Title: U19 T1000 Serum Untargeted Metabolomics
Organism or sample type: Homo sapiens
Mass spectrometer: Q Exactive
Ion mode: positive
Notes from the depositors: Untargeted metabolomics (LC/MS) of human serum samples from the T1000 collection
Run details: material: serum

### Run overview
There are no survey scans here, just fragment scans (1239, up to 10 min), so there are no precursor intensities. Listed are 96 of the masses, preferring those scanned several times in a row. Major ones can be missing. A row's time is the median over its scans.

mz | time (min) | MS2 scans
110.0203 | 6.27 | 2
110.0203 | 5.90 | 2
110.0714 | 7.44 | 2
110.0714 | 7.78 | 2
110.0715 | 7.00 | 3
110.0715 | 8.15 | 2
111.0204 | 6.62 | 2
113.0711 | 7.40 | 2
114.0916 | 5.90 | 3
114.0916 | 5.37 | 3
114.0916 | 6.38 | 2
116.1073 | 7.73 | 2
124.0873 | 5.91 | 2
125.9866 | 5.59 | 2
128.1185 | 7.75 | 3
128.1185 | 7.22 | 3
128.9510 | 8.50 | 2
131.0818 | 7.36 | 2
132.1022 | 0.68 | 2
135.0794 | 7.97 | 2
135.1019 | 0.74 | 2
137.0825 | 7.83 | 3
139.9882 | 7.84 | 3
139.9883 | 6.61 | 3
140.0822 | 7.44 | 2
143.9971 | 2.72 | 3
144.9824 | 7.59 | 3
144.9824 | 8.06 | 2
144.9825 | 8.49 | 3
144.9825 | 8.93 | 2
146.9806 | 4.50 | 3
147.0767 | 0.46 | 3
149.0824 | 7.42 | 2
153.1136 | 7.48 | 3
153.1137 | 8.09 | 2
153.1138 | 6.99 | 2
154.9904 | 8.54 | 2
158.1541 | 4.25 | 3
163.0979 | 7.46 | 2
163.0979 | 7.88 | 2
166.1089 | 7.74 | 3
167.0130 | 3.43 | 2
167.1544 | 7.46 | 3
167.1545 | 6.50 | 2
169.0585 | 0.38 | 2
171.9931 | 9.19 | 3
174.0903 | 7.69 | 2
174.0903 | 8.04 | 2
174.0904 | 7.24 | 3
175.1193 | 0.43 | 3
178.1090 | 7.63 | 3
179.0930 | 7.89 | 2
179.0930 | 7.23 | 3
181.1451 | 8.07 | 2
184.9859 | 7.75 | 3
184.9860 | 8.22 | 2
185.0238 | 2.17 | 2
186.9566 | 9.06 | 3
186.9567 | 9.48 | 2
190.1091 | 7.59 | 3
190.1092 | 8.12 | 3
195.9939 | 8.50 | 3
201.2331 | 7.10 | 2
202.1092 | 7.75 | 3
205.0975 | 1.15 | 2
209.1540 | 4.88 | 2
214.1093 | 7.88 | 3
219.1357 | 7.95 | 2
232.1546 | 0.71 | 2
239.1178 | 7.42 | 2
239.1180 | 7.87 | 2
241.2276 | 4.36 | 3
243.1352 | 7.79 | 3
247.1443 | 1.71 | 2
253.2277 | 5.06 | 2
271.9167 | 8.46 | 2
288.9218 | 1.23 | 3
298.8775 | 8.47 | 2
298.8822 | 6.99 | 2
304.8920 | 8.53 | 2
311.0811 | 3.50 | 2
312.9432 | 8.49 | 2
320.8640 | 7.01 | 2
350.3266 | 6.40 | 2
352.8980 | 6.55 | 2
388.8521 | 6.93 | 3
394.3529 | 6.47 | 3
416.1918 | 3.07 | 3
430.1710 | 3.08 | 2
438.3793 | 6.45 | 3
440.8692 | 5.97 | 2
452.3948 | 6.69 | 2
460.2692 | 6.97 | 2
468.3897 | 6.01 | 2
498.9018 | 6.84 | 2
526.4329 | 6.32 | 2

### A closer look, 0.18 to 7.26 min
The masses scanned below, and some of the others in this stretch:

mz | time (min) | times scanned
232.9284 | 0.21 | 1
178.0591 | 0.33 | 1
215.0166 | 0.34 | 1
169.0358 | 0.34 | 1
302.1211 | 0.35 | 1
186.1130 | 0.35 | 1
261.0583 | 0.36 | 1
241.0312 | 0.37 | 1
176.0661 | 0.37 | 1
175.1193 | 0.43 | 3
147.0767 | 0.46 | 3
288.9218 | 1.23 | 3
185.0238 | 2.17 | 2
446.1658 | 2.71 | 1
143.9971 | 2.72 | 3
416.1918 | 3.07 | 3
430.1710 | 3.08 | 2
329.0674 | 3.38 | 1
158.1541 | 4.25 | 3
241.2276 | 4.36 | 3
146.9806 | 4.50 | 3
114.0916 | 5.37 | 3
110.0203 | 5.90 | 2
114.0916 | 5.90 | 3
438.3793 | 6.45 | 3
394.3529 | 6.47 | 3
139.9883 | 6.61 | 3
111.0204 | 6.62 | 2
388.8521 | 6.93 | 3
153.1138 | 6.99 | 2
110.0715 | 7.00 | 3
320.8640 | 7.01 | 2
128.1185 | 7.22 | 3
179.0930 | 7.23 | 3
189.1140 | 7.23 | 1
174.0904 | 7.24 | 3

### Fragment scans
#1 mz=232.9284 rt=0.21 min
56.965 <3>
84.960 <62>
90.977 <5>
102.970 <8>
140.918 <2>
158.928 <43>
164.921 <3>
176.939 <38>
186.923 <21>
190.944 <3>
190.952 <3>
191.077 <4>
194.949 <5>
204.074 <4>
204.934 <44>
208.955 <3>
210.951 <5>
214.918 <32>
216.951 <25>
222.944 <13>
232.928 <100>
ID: Likely inorganic or metal-containing ion. (p = 0.80)

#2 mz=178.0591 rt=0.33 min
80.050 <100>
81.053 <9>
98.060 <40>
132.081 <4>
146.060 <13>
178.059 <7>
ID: [M+Na]+ of C6H9N3O2; best candidate, uncertain: histidine, NC(Cc1c[nH]cn1)C(=O)O. A better scan would help confirm this. (p = 0.61).
Candidates for C6H9N3O2 [M+Na]+, with the chance of each:
histidine, NC(Cc1c[nH]cn1)C(=O)O (0.61)
NC(Cc1cn2n1C2)C(=O)O (0.04)
none of these (0.35)
Fragment ions:
178.059 C6H9N3NaO2+ precursor
98.060 C5H8NO+ (loss of CHN2NaO)
80.050 C5H6N+ (loss of CH3N2NaO2)

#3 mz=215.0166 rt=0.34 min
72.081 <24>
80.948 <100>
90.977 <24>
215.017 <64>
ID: Likely inorganic or metal-containing ion. (p = 0.80)

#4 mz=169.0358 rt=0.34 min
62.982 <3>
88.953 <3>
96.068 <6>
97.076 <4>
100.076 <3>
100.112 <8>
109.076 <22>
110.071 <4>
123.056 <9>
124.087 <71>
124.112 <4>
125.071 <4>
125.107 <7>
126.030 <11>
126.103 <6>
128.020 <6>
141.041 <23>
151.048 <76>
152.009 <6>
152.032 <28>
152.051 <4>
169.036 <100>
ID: Ion formula C5H5N4O3+; adduct and structure open. Some main peaks are unassigned, so the spectrum may be mixed.

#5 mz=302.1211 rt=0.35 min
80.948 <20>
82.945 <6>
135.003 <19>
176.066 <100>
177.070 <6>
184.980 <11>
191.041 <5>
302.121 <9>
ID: Ion formula probably C11H21NNaO7+.

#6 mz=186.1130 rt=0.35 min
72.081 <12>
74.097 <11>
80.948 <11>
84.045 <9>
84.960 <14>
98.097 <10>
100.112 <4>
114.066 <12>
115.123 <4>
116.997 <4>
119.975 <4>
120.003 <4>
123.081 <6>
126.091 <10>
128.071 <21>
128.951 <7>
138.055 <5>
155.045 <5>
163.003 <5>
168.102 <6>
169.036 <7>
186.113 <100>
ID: C9H16NO3+; most likely C9H15NO3 as [M+H]+. No structure assigned. (p = 0.83).
Fragment ions:
186.113 C9H16NO3+ precursor
168.102 C9H14NO2+ (loss of H2O)
138.055 C7H8NO2+
128.071 C6H10NO2+ (loss of C3H6O)
126.091 C7H12NO+ (loss of C2H4O2)
123.081 C8H11O+ (loss of CH5NO2)
100.112 C6H14N+ (loss of C3H2O3)
98.097 C6H12N+ (loss of C3H4O3)
84.045 C4H6NO+ (loss of C5H10O2)
74.097 C4H12N+ (loss of C5H4O3)
72.081 C4H10N+ (loss of C5H6O3)

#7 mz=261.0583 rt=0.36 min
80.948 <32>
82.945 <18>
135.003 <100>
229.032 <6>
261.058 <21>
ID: Ion formula probably C8H14NaO8+. Some main peaks are unassigned, so the spectrum may be mixed.

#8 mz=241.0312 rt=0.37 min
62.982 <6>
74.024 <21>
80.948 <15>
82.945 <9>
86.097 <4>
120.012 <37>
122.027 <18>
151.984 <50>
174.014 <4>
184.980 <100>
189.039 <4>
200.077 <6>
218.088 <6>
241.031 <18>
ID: Best structure, with high confidence: Cystine, NC(CSSCC(N)C(=O)O)C(=O)O (C6H12N2O4S2, [M+H]+). (p = 0.93). Class: Carboxylic acids and derivatives.
Candidates for C6H12N2O4S2 [M+H]+, with the chance of each:
Cystine, NC(CSSCC(N)C(=O)O)C(=O)O (0.93)
none of these (0.07)
Fragment ions:
241.031 C6H13N2O4S2+ precursor
151.984 C3H6NO2S2+ (loss of C3H7NO2)
122.027 C3H8NO2S+ (loss of C3H5NO2S)
120.012 C3H6NO2S+ (loss of C3H7NO2S)
86.097 C5H12N+ (loss of CHNO4S2)
74.024 C2H4NO2+ (loss of C4H9NO2S2)

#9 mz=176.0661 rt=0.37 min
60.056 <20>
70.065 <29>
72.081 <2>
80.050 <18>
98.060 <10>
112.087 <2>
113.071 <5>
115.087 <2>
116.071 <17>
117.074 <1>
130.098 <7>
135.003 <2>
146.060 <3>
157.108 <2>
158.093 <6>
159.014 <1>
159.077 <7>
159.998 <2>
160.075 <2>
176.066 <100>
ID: Fragments with one fitting formula: 113.071 C5H9N2O+, 98.060 C5H8NO+. Tentative formulas, best first: C5H10N3O4+, score 0.11.

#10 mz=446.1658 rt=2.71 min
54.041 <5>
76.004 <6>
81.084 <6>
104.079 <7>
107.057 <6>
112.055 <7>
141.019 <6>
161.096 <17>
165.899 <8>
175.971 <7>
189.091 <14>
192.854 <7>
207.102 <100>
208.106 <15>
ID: Ion formula probably C19H28NO11+. This spectrum alone may not be enough to confirm it. (p = 0.64).
Fragment ions:
207.102 C12H15O3+
189.091 C12H13O2+
161.096 C11H13O+
141.019 C6H5O4+

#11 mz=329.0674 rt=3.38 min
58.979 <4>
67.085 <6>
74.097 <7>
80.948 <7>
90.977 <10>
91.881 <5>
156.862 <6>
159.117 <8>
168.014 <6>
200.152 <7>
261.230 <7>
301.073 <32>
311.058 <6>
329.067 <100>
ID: Precursor loses H2O to 311.058, CO to 301.073. Fragments with one fitting formula: 159.117 C12H15+, 74.097 C4H12N+.

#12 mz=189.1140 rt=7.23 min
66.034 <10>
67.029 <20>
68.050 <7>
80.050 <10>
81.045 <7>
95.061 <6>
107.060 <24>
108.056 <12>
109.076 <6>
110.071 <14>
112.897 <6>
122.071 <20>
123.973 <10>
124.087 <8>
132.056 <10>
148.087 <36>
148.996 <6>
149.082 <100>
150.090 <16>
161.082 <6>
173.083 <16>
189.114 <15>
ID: Ion formula probably C10H13N4+. This ion alone may not settle the call. (p = 0.89).
Fragment ions:
189.114 C10H13N4+ precursor
173.083 C9H9N4+ (loss of CH4)
161.082 C8H9N4+ (loss of C2H4)
150.090 C7H10N4+•
149.082 C7H9N4+ (loss of C3H4)
148.087 C8H10N3+ (loss of C2H3N)
132.056 C7H6N3+ (loss of C3H7N)
124.087 C6H10N3+ (loss of C4H3N)
122.071 C6H8N3+ (loss of C4H5N)
110.071 C5H8N3+ (loss of C5H5N)
109.076 C6H9N2+ (loss of C4H4N2)
108.056 C5H6N3+ (loss of C5H7N)
107.060 C6H7N2+ (loss of C4H6N2)
95.061 C5H7N2+ (loss of C5H6N2)
81.045 C4H5N2+ (loss of C6H8N2)
80.050 C5H6N+ (loss of C5H7N3)
68.050 C4H6N+ (loss of C6H7N3)
67.029 C3H3N2+ (loss of C7H10N2)
66.034 C4H4N+ (loss of C6H9N3)

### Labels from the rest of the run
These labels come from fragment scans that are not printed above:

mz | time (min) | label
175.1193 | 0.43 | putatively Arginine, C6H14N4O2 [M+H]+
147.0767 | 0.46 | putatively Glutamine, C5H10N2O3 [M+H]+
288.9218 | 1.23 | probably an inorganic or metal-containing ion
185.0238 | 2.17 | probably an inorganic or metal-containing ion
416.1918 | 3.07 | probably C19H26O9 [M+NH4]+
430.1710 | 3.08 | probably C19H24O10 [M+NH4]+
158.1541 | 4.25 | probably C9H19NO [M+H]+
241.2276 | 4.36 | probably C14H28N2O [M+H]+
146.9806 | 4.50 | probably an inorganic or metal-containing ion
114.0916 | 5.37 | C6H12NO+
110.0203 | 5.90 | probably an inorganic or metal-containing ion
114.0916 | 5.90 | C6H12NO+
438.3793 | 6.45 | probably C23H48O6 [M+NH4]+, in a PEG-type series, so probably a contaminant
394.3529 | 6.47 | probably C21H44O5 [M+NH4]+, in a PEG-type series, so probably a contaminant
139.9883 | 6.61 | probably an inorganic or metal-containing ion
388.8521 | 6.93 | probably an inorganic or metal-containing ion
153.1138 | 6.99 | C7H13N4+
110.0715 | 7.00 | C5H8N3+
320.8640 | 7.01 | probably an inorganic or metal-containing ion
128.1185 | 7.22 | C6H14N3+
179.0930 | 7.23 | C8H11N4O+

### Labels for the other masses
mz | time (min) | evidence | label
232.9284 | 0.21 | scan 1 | probably an inorganic or metal-containing ion
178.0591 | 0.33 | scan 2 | tentatively histidine, C6H9N3O2 [M+Na]+
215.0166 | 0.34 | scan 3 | probably an inorganic or metal-containing ion
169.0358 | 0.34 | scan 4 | probably C5H5N4O3+ (the spectrum may be mixed)
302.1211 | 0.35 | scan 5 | tentatively C11H21NNaO7+
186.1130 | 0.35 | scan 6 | probably C9H15NO3 [M+H]+
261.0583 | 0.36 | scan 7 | tentatively C8H14NaO8+ (the spectrum may be mixed)
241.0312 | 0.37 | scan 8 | Cystine, C6H12N2O4S2 [M+H]+
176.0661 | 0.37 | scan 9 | unknown
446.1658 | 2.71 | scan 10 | tentatively C19H28NO11+
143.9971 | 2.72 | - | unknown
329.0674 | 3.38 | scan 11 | unknown
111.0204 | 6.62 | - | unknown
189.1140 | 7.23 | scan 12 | tentatively C10H13N4+
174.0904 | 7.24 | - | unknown